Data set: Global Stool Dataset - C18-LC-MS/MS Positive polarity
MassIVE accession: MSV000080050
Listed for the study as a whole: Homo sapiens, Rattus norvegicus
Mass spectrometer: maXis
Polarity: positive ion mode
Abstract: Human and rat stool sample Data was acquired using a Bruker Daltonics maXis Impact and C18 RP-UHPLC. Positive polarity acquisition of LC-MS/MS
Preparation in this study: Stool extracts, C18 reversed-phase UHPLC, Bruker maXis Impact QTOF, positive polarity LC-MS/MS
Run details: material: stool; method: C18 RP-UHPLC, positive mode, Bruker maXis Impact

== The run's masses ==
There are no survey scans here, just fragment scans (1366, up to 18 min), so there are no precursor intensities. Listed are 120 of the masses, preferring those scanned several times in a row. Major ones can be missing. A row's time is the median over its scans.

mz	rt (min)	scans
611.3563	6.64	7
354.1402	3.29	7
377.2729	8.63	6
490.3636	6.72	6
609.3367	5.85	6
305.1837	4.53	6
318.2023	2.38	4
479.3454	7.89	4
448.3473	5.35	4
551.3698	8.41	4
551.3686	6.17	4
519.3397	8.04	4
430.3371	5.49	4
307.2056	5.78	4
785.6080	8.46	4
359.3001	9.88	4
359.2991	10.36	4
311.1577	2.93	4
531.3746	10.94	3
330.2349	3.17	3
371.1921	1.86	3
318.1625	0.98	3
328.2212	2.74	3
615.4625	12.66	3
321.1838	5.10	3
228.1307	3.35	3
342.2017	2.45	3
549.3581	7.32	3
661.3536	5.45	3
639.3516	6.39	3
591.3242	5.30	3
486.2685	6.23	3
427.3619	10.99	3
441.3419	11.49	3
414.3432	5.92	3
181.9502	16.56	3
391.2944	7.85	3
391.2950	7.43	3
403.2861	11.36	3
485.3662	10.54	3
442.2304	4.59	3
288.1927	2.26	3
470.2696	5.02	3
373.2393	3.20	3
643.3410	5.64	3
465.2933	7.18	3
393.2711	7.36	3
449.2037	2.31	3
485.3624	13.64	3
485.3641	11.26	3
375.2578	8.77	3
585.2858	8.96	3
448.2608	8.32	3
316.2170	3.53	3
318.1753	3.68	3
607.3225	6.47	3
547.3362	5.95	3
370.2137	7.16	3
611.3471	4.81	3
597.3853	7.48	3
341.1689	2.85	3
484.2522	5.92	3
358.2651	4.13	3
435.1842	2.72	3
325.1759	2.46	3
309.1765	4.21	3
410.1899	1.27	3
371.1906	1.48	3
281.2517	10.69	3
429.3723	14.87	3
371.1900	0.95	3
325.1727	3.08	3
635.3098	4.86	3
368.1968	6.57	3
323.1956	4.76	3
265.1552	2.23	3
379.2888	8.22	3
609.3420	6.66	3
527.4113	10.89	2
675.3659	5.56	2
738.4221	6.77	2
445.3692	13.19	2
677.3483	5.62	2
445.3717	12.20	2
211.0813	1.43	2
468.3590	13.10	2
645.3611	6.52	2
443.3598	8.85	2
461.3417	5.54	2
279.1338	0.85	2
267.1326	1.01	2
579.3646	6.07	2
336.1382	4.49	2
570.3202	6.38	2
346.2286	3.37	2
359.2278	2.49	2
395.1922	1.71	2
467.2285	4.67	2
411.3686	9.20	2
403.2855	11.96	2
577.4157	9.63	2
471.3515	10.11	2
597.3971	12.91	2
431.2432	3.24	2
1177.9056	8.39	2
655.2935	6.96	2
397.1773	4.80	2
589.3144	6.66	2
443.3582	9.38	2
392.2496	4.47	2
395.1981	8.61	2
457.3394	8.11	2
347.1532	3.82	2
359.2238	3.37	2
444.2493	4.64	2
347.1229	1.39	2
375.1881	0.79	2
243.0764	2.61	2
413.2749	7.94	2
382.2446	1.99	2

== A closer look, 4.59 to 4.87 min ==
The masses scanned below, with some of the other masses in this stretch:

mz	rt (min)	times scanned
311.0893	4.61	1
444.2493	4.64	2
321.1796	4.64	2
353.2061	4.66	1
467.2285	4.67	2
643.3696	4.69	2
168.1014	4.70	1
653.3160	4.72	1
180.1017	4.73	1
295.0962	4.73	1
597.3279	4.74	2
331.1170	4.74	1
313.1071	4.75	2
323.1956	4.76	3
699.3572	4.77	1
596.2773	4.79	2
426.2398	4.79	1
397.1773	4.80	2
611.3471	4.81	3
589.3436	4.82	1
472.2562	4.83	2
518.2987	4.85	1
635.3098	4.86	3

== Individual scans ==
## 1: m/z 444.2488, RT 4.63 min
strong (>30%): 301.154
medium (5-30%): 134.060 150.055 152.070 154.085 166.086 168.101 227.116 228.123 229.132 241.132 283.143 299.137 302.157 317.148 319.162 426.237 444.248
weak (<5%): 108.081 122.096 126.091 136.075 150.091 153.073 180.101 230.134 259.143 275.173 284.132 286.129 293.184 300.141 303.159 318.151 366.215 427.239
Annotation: Likely formula C24H33N3O5 ([M+H]+, ion C24H34N3O5+). Likely class: Tetrapyrroles and derivatives.
Peaks: m/z 134.060 C8H8NO+ | m/z 150.055 C8H8NO2+ | m/z 152.070 C8H10NO2+ | m/z 154.085 C8H12NO2+ | m/z 166.086 C9H12NO2+ | m/z 168.101 C9H14NO2+ | m/z 227.116 C14H15N2O+ | m/z 228.123 C11H18NO4+ | m/z 229.132 C14H17N2O+ | m/z 241.132 C15H17N2O+ | m/z 283.143 C17H19N2O2+ | m/z 293.184 C16H25N2O3+ | m/z 299.137 C17H19N2O3+ | m/z 301.154 C17H21N2O3+ | m/z 317.148 C17H21N2O4+ | m/z 319.162 C17H23N2O4+ | m/z 426.237 C24H32N3O4+ | m/z 444.248 C24H34N3O5+ (precursor)

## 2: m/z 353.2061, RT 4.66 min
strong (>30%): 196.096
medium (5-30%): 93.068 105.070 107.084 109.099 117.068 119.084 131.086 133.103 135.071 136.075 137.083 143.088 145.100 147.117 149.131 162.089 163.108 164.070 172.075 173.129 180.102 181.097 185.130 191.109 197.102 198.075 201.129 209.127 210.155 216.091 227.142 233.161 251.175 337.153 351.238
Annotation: Small ions: 147.117 C11H15+, 131.086 C10H11+, 105.070 C8H9+.

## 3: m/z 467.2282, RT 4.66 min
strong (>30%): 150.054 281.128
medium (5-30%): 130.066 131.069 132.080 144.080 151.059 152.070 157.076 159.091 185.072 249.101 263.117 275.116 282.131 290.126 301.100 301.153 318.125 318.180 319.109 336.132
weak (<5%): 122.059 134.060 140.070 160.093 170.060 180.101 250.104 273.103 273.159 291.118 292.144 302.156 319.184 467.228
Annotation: Ion formula probably C25H31N4O5+.
Peaks: m/z 122.059 C7H8NO+ | m/z 130.066 C9H8N+ | m/z 132.080 C9H10N+ | m/z 134.060 C8H8NO+ | m/z 144.080 C10H10N+ | m/z 150.054 C8H8NO2+ | m/z 152.070 C8H10NO2+ | m/z 157.076 C10H9N2+ | m/z 159.091 C10H11N2+ | m/z 185.072 C11H9N2O+ | m/z 249.101 C16H13N2O+ | m/z 263.117 C17H15N2O+ | m/z 273.103 C18H13N2O+ | m/z 275.116 C18H15N2O+ | m/z 281.128 C17H17N2O2+ | m/z 290.126 C18H16N3O+ | m/z 301.153 C17H21N2O3+ | m/z 318.180 C17H24N3O3+ | m/z 336.132 C19H18N3O3+ | m/z 467.228 C25H31N4O5+ (precursor)

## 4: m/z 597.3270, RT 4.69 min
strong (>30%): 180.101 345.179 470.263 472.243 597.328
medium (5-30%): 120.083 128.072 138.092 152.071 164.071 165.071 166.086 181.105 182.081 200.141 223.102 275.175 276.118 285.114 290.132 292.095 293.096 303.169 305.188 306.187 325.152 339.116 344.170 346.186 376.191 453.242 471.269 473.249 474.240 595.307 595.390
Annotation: Small ions: 152.071 C8H10NO2+, 138.092 C8H12NO+.

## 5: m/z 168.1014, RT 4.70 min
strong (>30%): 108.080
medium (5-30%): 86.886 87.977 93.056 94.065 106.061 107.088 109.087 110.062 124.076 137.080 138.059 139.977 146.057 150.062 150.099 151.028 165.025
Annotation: Likely formula C9H13NO2 ([M+H]+, ion C9H14NO2+).
Peaks: m/z 94.065 C6H8N+ | m/z 108.080 C7H10N+ | m/z 124.076 C7H10NO+

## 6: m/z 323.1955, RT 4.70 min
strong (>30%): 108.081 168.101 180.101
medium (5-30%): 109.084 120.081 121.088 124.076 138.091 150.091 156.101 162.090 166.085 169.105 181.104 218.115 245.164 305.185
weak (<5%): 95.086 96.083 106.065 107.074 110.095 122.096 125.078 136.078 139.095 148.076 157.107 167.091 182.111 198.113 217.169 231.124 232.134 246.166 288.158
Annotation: Ion formula probably C17H27N2O4+.
Peaks: m/z 108.081 C7H10N+ | m/z 120.081 C8H10N+ | m/z 124.076 C7H10NO+ | m/z 138.091 C8H12NO+ | m/z 150.091 C9H12NO+ | m/z 156.101 C8H14NO2+ | m/z 162.090 C10H12NO+ | m/z 166.085 C9H12NO2+ | m/z 168.101 C9H14NO2+ | m/z 180.101 C10H14NO2+ | m/z 218.115 C13H16NO2+ | m/z 245.164 C15H21N2O+ | m/z 305.185 C17H25N2O3+

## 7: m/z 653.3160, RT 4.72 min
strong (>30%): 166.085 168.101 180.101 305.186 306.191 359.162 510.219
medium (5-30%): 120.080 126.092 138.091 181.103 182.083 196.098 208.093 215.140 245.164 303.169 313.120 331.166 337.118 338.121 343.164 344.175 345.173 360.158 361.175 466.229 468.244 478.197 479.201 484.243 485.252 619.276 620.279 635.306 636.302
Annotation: Tentative formulas, best first: C34H45N4O9+, score 0.10. Precursor loses H2O to 635.306. Small ions: 126.092 C7H12NO+.

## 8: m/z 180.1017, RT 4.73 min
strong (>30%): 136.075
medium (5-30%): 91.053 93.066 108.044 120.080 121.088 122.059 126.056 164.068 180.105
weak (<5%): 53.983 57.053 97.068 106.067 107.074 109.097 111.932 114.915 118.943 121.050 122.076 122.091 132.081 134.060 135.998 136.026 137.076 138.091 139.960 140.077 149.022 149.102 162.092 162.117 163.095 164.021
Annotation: Likely formula C10H13NO2 ([M+H]+, ion C10H14NO2+).
Peaks: m/z 91.053 C7H7+ | m/z 108.044 C6H6NO+ | m/z 120.080 C8H10N+ | m/z 122.059 C7H8NO+ | m/z 126.056 C6H8NO2+ | m/z 136.075 C8H10NO+

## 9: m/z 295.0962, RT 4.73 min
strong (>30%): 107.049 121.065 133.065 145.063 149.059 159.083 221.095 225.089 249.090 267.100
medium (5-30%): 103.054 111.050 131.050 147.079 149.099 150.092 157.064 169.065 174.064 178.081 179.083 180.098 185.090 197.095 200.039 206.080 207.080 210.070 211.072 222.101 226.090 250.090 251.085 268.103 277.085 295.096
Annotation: Likely formula C18H14O4 ([M+H]+, ion C18H15O4+).
Chance of each structure for C18H14O4 [M+H]+: HMTQ, C=C1c2ccc3c(c2CCC1O)C(=O)C(=O)c1c(C)coc1-3 0.31 | not listed 0.69
Peaks: m/z 103.054 C8H7+ | m/z 107.049 C7H7O+ | m/z 121.065 C8H9O+ | m/z 131.050 C9H7O+ | m/z 133.065 C9H9O+ | m/z 145.063 C10H9O+ | m/z 147.079 C10H11O+ | m/z 149.059 C9H9O2+ | m/z 157.064 C11H9O+ | m/z 169.065 C12H9O+ | m/z 197.095 C14H13O+ | m/z 207.080 C15H11O+ | m/z 221.095 C16H13O+ | m/z 225.089 C15H13O2+ | m/z 249.090 C17H13O2+ | m/z 267.100 C17H15O3+ | m/z 277.085 C18H13O3+ | m/z 295.096 C18H15O4+ (precursor)

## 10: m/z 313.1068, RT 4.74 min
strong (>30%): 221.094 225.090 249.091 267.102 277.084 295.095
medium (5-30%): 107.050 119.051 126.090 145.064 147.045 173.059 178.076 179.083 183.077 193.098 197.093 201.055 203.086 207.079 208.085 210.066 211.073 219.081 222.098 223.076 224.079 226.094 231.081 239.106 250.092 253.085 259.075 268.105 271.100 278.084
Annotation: Likely formula C18H16O5 ([M+H]+, ion C18H17O5+).
Peaks: m/z 107.050 C7H7O+ | m/z 145.064 C10H9O+ | m/z 173.059 C11H9O2+ | m/z 201.055 C12H9O3+ | m/z 203.086 C16H11+ | m/z 207.079 C15H11O+ | m/z 211.073 C14H11O2+ | m/z 219.081 C16H11O+ | m/z 221.094 C16H13O+ | m/z 223.076 C15H11O2+ | m/z 225.090 C15H13O2+ | m/z 231.081 C17H11O+ | m/z 239.106 C16H15O2+ | m/z 249.091 C17H13O2+ | m/z 253.085 C16H13O3+ | m/z 259.075 C18H11O2+ | m/z 267.102 C17H15O3+ | m/z 277.084 C18H13O3+ | m/z 295.095 C18H15O4+

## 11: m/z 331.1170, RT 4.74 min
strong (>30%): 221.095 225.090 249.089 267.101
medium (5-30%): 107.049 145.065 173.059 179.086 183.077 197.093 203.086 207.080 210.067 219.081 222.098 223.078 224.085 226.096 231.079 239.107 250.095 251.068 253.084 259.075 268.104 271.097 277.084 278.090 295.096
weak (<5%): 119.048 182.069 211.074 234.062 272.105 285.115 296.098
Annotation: Likely formula C18H18O6 ([M+H]+, ion C18H19O6+).
Peaks: m/z 107.049 C7H7O+ | m/z 119.048 C8H7O+ | m/z 145.065 C10H9O+ | m/z 173.059 C11H9O2+ | m/z 179.086 C14H11+ | m/z 203.086 C16H11+ | m/z 207.080 C15H11O+ | m/z 211.074 C14H11O2+ | m/z 219.081 C16H11O+ | m/z 221.095 C16H13O+ | m/z 225.090 C15H13O2+ | m/z 231.079 C17H11O+ | m/z 239.107 C16H15O2+ | m/z 249.089 C17H13O2+ | m/z 251.068 C16H11O3+ | m/z 253.084 C16H13O3+ | m/z 259.075 C18H11O2+ | m/z 267.101 C17H15O3+ | m/z 271.097 C16H15O4+ | m/z 277.084 C18H13O3+ | m/z 295.096 C18H15O4+

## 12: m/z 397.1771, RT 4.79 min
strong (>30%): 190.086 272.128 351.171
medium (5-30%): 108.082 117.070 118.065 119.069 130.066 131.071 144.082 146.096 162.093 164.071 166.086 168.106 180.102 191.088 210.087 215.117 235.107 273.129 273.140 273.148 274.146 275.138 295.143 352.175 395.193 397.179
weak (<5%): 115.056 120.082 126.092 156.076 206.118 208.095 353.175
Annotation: [M+H]+ of C22H24N2O5; probably Benazeprilat, O=C(O)CN1C(=O)C(NC(CCc2ccccc2)C(=O)O)CCc2ccccc21 or a near isomer. Likely class: Carboxylic acids and derivatives.
Peaks: m/z 117.070 C9H9+ | m/z 118.065 C8H8N+ | m/z 126.092 C7H12NO+ | m/z 131.071 C6H11O3+ | m/z 146.096 C10H12N+ | m/z 164.071 C9H10NO2+ | m/z 166.086 C9H12NO2+ | m/z 180.102 C10H14NO2+ | m/z 190.086 C11H12NO2+ | m/z 206.118 C12H16NO2+ | m/z 208.095 C11H14NO3+ | m/z 215.117 C13H15N2O+ | m/z 235.107 C12H15N2O3+ | m/z 272.128 C16H18NO3+ | m/z 273.140 C19H17N2+ | m/z 273.148 C17H21O3+ | m/z 275.138 C15H19N2O3+ | m/z 295.143 C18H19N2O2+ | m/z 351.171 C21H23N2O3+ | m/z 397.179 C22H25N2O5+ (precursor)

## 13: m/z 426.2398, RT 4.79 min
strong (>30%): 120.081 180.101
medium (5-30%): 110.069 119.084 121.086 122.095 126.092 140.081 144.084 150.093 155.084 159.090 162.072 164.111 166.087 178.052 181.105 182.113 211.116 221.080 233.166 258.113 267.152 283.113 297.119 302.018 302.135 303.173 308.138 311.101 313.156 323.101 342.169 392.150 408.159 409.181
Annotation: Ion formula probably C24H32N3O4+. A better scan would help confirm this.
Chance of each structure for C24H31N3O4 [M+H]+: Phe-Leu-Phe, CC(C)CC(NC(=O)C(N)Cc1ccccc1)C(=O)NC(Cc1ccccc1)C(=O)O 0.14 | Leu-Phe-Phe, CC(C)CC(N)C(=O)NC(Cc1ccccc1)C(=O)NC(Cc1ccccc1)C(=O)O 0.10 | Phe-Ile-Phe, CCC(C)C(NC(=O)C(N)Cc1ccccc1)C(=O)NC(Cc1ccccc1)C(=O)O 0.03 | Phe-Phe-Leu, CC(C)CC(NC(=O)C(Cc1ccccc1)NC(=O)C(N)Cc1ccccc1)C(=O)O 0.03 | Ile-Phe-Phe, CCC(C)C(N)C(=O)NC(Cc1ccccc1)C(=O)NC(Cc1ccccc1)C(=O)O 0.03 | not listed 0.67
Peaks: m/z 119.084 C9H11+ | m/z 120.081 C8H10N+ | m/z 126.092 C7H12NO+ | m/z 140.081 C6H10N3O+ | m/z 166.087 C9H12NO2+ | m/z 180.101 C10H14NO2+ | m/z 182.113 C5H16N3O4+ | m/z 221.080 C12H13O4+ | m/z 233.166 C14H21N2O+ | m/z 258.113 C15H16NO3+ | m/z 283.113 C21H15O+ | m/z 303.173 C22H23O+ | m/z 308.138 C18H18N3O2+ | m/z 311.101 C17H15N2O4+ | m/z 342.169 C20H24NO4+

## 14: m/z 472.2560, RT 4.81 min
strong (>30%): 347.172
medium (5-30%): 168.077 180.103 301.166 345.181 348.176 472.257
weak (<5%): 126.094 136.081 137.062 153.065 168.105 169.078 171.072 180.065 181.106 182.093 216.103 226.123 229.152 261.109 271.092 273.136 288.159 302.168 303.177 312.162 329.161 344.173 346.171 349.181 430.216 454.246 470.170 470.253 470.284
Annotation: Unassigned.

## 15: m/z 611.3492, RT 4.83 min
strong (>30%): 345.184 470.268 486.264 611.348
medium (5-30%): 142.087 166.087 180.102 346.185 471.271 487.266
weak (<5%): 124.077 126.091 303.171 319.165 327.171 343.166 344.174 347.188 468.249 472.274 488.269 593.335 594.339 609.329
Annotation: Tentative formulas, best first: C38H47N2O5+, score 0.12. Small ions: 142.087 C7H12NO2+.

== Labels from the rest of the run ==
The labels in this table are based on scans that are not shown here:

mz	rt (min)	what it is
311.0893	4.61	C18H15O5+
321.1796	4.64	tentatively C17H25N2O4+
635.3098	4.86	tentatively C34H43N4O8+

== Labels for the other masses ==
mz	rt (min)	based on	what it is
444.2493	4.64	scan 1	probably C24H33N3O5 [M+H]+
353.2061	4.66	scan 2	unknown
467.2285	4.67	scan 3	tentatively C25H31N4O5+
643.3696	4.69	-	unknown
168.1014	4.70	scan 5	probably C9H13NO2 [M+H]+
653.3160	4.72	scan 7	unknown
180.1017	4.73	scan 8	probably C10H13NO2 [M+H]+
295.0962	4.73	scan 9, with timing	probably [M+H-2H2O]+ of the molecule that gives 331.1170 (C18H18O6)
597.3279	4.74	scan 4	unknown
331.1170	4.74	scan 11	probably C18H18O6 [M+H]+
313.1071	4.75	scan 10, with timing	probably [M+H-H2O]+ of the molecule that gives 331.1170 (C18H18O6)
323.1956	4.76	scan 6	tentatively C17H27N2O4+
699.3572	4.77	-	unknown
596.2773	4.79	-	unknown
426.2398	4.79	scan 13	tentatively C24H32N3O4+
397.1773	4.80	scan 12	likely Benazeprilat or an isomer, C22H24N2O5 [M+H]+
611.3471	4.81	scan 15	unknown
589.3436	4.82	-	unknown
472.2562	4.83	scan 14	unknown
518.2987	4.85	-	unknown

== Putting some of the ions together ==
- At 4.74 min, 3 masses probably come from one molecule, C18H18O6: 331.1170 [M+H]+, 313.1071 [M+H-H2O]+ and 295.0962 [M+H-2H2O]+.